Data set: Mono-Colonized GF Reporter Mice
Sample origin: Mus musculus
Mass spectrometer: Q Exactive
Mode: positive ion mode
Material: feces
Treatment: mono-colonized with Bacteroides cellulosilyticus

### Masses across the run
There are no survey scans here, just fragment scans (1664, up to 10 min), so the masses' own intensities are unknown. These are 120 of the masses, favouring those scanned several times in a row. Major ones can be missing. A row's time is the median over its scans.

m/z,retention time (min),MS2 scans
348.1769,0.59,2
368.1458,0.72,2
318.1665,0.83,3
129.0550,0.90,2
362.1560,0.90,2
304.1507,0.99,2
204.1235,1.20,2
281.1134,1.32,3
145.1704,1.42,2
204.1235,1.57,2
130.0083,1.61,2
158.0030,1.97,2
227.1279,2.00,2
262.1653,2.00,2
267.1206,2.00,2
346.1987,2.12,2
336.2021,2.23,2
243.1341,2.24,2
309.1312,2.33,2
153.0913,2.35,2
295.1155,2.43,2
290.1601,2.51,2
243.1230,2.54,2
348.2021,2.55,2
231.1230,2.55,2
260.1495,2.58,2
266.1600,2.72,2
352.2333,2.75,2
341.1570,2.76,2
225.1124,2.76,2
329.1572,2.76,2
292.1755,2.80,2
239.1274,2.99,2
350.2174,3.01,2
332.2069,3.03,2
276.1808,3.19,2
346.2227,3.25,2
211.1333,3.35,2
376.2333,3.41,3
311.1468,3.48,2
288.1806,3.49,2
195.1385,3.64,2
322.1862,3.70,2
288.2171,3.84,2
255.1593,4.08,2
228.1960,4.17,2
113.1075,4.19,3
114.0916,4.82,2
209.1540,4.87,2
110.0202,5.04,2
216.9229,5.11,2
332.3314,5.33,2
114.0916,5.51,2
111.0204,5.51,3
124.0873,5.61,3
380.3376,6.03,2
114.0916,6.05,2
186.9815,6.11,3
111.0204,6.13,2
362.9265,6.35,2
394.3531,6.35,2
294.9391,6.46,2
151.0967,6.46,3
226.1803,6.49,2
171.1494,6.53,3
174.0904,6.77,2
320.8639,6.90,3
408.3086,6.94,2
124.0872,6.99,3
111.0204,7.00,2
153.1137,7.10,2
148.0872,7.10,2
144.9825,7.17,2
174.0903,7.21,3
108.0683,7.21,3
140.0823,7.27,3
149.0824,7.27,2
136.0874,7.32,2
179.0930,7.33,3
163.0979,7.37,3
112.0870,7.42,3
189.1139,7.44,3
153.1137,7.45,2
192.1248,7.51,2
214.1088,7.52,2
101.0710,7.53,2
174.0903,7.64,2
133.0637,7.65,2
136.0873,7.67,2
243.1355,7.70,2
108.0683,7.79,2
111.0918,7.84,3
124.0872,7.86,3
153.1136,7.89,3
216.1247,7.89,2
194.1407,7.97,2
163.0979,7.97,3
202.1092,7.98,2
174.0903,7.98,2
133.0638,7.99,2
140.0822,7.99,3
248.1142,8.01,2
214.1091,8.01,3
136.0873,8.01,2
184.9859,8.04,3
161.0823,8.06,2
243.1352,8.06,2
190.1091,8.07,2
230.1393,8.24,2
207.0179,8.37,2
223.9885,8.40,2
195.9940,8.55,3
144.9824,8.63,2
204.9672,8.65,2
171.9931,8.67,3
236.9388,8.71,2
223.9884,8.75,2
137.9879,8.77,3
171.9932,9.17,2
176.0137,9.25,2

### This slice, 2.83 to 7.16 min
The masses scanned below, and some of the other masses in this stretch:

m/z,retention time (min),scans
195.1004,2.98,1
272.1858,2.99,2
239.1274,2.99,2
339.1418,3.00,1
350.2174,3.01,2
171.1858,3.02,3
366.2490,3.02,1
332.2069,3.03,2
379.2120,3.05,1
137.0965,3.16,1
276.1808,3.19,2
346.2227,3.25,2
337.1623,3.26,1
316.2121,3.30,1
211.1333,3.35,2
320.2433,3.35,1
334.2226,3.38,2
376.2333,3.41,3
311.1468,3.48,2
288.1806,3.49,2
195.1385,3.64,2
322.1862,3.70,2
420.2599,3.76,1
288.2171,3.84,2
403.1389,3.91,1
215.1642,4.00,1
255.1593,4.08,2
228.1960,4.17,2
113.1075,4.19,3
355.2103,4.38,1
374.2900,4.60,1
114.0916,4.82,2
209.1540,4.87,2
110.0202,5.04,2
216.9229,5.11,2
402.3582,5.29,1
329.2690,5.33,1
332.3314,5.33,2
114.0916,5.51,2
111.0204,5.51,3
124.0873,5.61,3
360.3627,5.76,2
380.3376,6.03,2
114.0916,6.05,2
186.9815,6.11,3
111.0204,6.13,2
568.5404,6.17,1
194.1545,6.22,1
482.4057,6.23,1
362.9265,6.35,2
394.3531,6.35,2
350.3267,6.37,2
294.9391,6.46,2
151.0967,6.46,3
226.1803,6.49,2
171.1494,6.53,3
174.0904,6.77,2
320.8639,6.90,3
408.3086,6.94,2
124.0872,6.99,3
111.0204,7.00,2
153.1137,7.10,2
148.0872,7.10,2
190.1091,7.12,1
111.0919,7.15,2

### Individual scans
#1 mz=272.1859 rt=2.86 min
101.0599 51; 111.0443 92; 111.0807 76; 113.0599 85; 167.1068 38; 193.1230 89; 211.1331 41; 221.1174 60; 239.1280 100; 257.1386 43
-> Best ion formula, uncertain: C14H26NO4+. This ion alone may not settle the call.
Peak assignments:
101.0599: C5H9O2+
111.0443: C6H7O2+
111.0807: C7H11O+
113.0599: C6H9O2+
167.1068: C10H15O2+
193.1230: C12H17O2+
211.1331: C12H19O3+ (C2H7NO lost)

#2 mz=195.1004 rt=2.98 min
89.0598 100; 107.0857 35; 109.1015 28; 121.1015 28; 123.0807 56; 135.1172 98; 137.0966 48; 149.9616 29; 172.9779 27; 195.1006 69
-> Best ion formula, uncertain: C9H16NaO3+. The call may need more than this one scan.
Peak assignments:
89.0598: C4H9O2+
107.0857: C8H11+
109.1015: C8H13+ (CH3NaO3 lost)
121.1015: C9H13+
123.0807: C8H11O+
137.0966: C9H13O+
195.1006: precursor

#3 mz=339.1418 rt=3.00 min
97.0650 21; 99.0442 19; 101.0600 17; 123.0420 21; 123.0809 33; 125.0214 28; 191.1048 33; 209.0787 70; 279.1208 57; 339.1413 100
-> Neutral losses: C2H4O2 to 279.1208. Low-mass fragments fit 123.0809 C8H11O+, 101.0600 C5H9O2+, 99.0442 C5H7O2+, 97.0650 C6H9O+. No formula scored well. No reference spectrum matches.

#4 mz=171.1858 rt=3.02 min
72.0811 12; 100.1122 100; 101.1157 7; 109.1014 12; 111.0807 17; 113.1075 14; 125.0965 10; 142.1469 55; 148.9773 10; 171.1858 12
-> Ion C10H23N2+, likely [M+H]+ of C10H22N2; structure open.
Chance of each structure for C10H22N2 [M+H]+:
0.17 N,N,N',N'-tetraethylethene-1,2-diamine, CCN(C=CN(CC)CC)CC
0.83 none of these
Peak assignments:
72.0811: C4H10N+ (C6H13N lost)
100.1122: C6H14N+ (C4H9N lost)
113.1075: C6H13N2+ (C4H10 lost)
171.1858: precursor

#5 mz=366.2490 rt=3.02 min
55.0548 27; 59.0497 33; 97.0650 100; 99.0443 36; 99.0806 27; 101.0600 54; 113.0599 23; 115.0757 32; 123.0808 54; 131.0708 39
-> Ion C17H36NO7+, likely [M+NH4]+ of C17H32O7; structure open.
Peak assignments:
55.0548: C4H7+
59.0497: C3H7O+
97.0650: C6H9O+
99.0443: C5H7O2+
99.0806: C6H11O+
101.0600: C5H9O2+
113.0599: C6H9O2+
115.0757: C6H11O2+
123.0808: C8H11O+
131.0708: C6H11O3+

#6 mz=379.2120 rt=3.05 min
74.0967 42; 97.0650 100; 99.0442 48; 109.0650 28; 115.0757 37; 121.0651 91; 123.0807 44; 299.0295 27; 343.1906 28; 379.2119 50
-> Ion C21H31O6+, likely [M+H]+ of C21H30O6; structure open. Class: Steroids and steroid derivatives.
Chance of each structure for C21H30O6 [M+H]+:
0.07 CC12CCC(=O)C=C1CCC1C2C(O)CC2(C)C1CCC2(O)C(=O)C(O)O
0.05 CC12CCC(=O)C=C1CCC1C2C(O)CC23COC(O)(CO)C2(O)CCC13
0.88 none of these
Peak assignments:
97.0650: C6H9O+
99.0442: C5H7O2+
109.0650: C7H9O+
115.0757: C6H11O2+
121.0651: C8H9O+
123.0807: C8H11O+
343.1906: C21H27O4+ (2 H2O lost)
379.2119: precursor

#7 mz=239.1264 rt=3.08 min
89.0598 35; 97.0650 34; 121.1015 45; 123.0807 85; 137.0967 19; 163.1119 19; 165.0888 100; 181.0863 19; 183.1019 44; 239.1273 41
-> Ion C11H20NaO4+, likely [M+Na]+ of C11H20O4; structure open. A better scan would help confirm this.
Peak assignments:
89.0598: C4H9O2+
97.0650: C6H9O+
121.1015: C9H13+
123.0807: C8H11O+
137.0967: C9H13O+
163.1119: C11H15O+
165.0888: C8H14NaO2+ (C3H6O2 lost)
183.1019: C10H15O3+
239.1273: precursor

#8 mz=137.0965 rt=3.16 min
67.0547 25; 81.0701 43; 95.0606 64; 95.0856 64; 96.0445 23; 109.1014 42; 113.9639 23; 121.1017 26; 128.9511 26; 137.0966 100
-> Composition C9H13O+; not identified further.

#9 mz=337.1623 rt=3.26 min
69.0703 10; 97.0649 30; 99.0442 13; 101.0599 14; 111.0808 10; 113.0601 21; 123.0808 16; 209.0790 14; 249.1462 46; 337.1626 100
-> Ion C16H26NaO6+, likely [M+Na]+ of C16H26O6; structure open.
Peak assignments:
69.0703: C5H9+
97.0649: C6H9O+
99.0442: C5H7O2+
101.0599: C5H9O2+
111.0808: C7H11O+
113.0601: C6H9O2+
123.0808: C8H11O+
209.0790: C9H14NaO4+
249.1462: C13H22NaO3+ (C3H4O3 lost)
337.1626: precursor

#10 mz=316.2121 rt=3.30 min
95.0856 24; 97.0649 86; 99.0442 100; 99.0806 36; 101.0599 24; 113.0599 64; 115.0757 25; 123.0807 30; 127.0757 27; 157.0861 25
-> Ion C16H30NO5+, likely [M+NH4]+ of C16H26O5; structure open.
Peak assignments:
95.0856: C7H11+
97.0649: C6H9O+
99.0442: C5H7O2+
99.0806: C6H11O+
101.0599: C5H9O2+
113.0599: C6H9O2+
115.0757: C6H11O2+
123.0807: C8H11O+
127.0757: C7H11O2+
157.0861: C8H13O3+

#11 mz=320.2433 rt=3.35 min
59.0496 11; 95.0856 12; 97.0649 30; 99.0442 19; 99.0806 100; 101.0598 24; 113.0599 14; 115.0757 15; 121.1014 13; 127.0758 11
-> Ion C16H34NO5+, likely [M+NH4]+ of C16H30O5; structure open.
Peak assignments:
59.0496: C3H7O+
95.0856: C7H11+
97.0649: C6H9O+
99.0442: C5H7O2+
99.0806: C6H11O+
101.0598: C5H9O2+
113.0599: C6H9O2+
115.0757: C6H11O2+
121.1014: C9H13+
127.0758: C7H11O2+

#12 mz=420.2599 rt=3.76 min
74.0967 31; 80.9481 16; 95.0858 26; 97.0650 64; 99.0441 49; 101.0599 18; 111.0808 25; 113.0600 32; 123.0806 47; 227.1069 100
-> Best ion formula, uncertain: C20H38NO8+.
Peak assignments:
95.0858: C7H11+
97.0650: C6H9O+
99.0441: C5H7O2+
101.0599: C5H9O2+
111.0808: C7H11O+
113.0600: C6H9O2+
123.0806: C8H11O+
227.1069: C15H15O2+

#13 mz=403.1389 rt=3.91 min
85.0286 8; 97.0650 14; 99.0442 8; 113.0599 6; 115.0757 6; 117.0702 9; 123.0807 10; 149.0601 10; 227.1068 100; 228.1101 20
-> Ion C21H23O8+, likely [M+H]+ of C21H22O8; structure open.
Chance of each structure for C21H22O8 [M+H]+:
0.14 COc1cc(C=Cc2ccccc2)cc(OC2OC(C(=O)O)C(O)C(O)C2O)c1 (in silico)
0.86 none of these
Peak assignments:
85.0286: C4H5O2+
97.0650: C6H9O+
99.0442: C5H7O2+
113.0599: C6H9O2+
115.0757: C6H11O2+
117.0702: C9H9+
123.0807: C8H11O+
149.0601: C9H9O2+
227.1068: C15H15O2+

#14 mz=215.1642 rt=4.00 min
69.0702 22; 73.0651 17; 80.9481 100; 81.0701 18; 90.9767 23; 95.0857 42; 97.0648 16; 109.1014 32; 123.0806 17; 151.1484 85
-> Ion C12H23O3+, likely [M+H]+ of C12H22O3; structure open.
Peak assignments:
69.0702: C5H9+
73.0651: C4H9O+
81.0701: C6H9+
95.0857: C7H11+
97.0648: C6H9O+
109.1014: C8H13+
151.1484: C11H19+ (CH2O2 + H2O lost)

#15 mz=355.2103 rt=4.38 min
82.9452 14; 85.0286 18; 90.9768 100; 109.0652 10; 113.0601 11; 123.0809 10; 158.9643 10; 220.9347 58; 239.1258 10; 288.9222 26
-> Low-mass fragments fit 123.0809 C8H11O+, 113.0601 C6H9O2+, 109.0652 C7H9O+, 85.0286 C4H5O2+. No formula scored well. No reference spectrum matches.

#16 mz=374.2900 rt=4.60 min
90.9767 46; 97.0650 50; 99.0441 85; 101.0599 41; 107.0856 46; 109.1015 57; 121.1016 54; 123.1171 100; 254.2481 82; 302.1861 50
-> Best ion formula, uncertain: C20H40NO5+. This ion alone may not settle the call.
Peak assignments:
97.0650: C6H9O+
99.0441: C5H7O2+
101.0599: C5H9O2+
107.0856: C8H11+
109.1015: C8H13+
121.1016: C9H13+
123.1171: C9H15+
254.2481: C16H32NO+

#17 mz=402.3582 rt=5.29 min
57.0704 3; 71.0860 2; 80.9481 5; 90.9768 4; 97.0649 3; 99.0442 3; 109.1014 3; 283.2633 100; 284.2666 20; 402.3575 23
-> Tentatively 2-hexadecanoyloxyethyl-bis(2-hydroxyethyl)-methylazanium, CCCCCCCCCCCCCCCC(=O)OCC[N+](C)(CCO)CCO or a related isomer (C23H48NO4, [M]+).
Peak assignments:
283.2633: C18H35O2+
402.3575: precursor

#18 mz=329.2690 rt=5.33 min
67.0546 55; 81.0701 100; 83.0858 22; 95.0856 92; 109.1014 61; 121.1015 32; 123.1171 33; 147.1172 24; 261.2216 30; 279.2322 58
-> Ion C19H37O4+, likely [M+H]+ of C19H36O4; structure open.
Peak assignments:
67.0546: C5H7+
81.0701: C6H9+
83.0858: C6H11+
95.0856: C7H11+
109.1014: C8H13+
121.1015: C9H13+
123.1171: C9H15+
147.1172: C11H15+
261.2216: C18H29O+
279.2322: C18H31O2+

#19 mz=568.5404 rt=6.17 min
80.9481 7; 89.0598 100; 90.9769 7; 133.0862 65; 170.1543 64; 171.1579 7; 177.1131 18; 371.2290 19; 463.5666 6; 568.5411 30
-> Low-mass fragments fit 170.1543 C10H20NO+, 133.0862 C6H13O3+, 89.0598 C4H9O2+. No formula scored well. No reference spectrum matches.

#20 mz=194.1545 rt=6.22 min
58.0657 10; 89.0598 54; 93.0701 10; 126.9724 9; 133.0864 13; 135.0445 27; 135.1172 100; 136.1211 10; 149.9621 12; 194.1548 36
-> Ion C12H20NO+, likely [M+H]+ of C12H19NO; structure open. A better scan would help confirm this.
Peak assignments:
58.0657: C3H8N+
93.0701: C7H9+
135.1172: C10H15+ (C2H5NO lost)
194.1548: precursor

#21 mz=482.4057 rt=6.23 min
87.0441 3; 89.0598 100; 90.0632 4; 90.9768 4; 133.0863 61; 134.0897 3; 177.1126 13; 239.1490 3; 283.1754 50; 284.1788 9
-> Ion C25H56NO7+, likely [M+NH4]+ of C25H52O7; structure open. Class: Organooxygen compounds.
Chance of each structure for C25H52O7 [M+NH4]+:
0.27 CCCCCCCCCCCCCOCCOCCOCCOCCOCCOCCO
0.08 CCCCCCCCCCCC(C)OCCOCCOCCOCCOCCOCCO (in silico)
0.65 none of these
Peak assignments:
283.1754: C12H27O7+

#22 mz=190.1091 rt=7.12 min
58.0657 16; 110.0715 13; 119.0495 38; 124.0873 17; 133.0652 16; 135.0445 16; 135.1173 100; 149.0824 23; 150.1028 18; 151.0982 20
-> Composition C9H12N5+; not identified further. A better scan would help confirm this. Some main peaks are unassigned, so the spectrum may be mixed.

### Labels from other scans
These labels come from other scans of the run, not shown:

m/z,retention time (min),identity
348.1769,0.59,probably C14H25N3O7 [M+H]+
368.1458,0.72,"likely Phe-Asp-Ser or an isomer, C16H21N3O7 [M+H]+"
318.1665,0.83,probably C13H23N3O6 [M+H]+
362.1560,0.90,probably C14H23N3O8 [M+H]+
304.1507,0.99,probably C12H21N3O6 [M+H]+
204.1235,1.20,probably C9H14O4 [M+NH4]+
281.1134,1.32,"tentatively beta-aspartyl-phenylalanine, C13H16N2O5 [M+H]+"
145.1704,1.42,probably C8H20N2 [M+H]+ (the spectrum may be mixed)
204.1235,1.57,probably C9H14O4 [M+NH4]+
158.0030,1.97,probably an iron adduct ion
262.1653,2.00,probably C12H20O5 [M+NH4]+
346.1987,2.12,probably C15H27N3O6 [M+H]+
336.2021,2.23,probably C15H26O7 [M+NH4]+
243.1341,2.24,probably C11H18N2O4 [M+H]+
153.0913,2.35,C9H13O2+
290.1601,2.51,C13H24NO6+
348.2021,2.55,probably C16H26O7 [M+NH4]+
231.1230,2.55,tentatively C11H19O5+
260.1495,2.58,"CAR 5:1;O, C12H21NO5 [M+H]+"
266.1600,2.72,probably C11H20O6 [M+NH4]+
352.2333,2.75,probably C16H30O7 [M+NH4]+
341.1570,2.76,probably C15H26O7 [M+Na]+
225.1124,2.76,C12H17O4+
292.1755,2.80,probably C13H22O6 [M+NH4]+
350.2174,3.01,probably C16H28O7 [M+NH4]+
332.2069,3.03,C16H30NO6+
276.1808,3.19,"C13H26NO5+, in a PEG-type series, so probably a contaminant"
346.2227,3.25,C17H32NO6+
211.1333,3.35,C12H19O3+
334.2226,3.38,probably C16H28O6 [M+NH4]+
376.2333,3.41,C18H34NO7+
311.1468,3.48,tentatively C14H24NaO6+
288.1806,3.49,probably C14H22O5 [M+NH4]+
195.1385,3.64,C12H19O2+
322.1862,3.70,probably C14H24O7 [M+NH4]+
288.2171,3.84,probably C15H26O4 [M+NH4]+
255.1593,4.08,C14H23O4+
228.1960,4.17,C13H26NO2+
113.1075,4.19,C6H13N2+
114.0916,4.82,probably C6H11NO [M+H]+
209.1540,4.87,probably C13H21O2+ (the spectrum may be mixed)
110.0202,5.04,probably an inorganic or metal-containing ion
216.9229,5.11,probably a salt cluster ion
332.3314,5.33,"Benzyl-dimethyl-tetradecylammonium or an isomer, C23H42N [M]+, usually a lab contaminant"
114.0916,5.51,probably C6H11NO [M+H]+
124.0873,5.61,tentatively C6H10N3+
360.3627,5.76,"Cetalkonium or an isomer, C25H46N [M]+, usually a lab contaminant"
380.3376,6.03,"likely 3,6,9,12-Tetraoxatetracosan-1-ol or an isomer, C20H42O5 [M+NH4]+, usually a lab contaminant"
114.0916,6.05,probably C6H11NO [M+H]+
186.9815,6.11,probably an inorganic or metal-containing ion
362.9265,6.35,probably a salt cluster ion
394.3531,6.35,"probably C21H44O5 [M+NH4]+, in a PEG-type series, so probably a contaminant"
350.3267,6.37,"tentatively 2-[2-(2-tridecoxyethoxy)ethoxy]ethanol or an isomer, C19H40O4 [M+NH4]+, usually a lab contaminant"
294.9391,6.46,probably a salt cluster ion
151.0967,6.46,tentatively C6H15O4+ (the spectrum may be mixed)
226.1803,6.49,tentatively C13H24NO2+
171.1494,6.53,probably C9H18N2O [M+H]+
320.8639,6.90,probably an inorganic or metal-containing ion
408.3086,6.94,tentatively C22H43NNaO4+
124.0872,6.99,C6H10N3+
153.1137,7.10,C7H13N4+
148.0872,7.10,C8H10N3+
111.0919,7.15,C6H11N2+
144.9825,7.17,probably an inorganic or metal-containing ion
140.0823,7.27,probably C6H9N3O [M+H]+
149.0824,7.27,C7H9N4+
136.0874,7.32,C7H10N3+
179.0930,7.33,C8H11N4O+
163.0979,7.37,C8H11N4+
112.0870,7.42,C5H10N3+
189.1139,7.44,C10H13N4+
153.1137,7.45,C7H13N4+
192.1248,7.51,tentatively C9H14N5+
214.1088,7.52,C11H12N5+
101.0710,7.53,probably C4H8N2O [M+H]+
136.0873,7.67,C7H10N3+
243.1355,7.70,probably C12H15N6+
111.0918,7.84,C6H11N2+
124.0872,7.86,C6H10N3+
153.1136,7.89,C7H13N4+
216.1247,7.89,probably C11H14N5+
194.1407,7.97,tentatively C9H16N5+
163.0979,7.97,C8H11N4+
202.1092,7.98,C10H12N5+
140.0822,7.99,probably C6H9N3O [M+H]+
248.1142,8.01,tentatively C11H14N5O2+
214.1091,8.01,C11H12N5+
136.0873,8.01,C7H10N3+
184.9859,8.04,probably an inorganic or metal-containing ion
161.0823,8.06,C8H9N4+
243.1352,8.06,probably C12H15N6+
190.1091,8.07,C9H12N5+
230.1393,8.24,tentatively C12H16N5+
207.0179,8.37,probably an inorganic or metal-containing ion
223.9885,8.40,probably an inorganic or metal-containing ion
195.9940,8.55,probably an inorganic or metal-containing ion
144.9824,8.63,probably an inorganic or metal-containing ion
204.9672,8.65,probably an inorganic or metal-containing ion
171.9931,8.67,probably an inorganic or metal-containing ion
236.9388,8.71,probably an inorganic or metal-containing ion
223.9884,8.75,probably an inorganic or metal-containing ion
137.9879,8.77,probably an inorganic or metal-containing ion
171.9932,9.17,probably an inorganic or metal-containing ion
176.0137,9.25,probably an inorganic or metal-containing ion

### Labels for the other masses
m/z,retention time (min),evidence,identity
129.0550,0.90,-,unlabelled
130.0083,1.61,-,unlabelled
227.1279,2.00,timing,probably [M+H-H2O]+ of the molecule that gives 262.1653 (C12H20O5)
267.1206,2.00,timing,probably [M+Na]+ of the molecule that gives 262.1653 (C12H20O5)
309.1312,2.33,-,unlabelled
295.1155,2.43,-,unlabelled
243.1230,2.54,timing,probably [M+H-NH3]+ of the molecule that gives 260.1495 (CAR 5:1;O)
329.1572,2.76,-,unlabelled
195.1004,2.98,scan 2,tentatively C9H16NaO3+
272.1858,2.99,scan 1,tentatively C14H26NO4+
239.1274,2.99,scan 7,probably C11H20O4 [M+Na]+
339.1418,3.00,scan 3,unlabelled
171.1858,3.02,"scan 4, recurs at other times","probably C10H22N2 [M+H]+ (perhaps background, or a peak's tail)"
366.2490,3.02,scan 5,probably C17H32O7 [M+NH4]+
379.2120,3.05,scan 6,probably C21H30O6 [M+H]+
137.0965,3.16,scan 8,probably C9H13O+
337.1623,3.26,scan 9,probably C16H26O6 [M+Na]+
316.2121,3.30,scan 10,probably C16H26O5 [M+NH4]+
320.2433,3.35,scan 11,probably C16H30O5 [M+NH4]+
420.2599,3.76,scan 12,tentatively C20H38NO8+
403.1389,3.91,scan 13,probably C21H22O8 [M+H]+
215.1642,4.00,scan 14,probably C12H22O3 [M+H]+
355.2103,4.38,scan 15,unlabelled
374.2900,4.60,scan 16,tentatively C20H40NO5+
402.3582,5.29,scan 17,"tentatively 2-hexadecanoyloxyethyl-bis(2-hydroxyethyl)-methylazanium or an isomer, C23H48NO4 [M]+, usually a lab contaminant"
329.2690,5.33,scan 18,probably C19H36O4 [M+H]+
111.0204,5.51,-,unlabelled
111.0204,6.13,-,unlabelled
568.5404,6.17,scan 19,unlabelled
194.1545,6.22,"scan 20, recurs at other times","probably C12H19NO [M+H]+ (perhaps background, or a peak's tail)"
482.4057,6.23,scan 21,"probably C25H52O7 [M+NH4]+, in a PEG-type series, so probably a contaminant"
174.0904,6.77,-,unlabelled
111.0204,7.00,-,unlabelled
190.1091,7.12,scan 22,probably C9H12N5+ (the spectrum may be mixed)
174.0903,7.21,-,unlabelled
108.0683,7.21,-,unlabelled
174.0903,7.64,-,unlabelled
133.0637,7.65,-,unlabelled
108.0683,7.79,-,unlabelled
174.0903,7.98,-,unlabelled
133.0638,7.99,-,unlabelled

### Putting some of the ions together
- At 2.00 min, 3 masses probably come from one molecule, C12H20O5: 262.1653 [M+NH4]+, 267.1206 [M+Na]+ and 227.1279 [M+H-H2O]+.
- At 2.58 min, 2 masses probably come from one molecule, CAR 5:1;O (C12H21NO5): 260.1495 [M+H]+ and 243.1230 [M+H-NH3]+.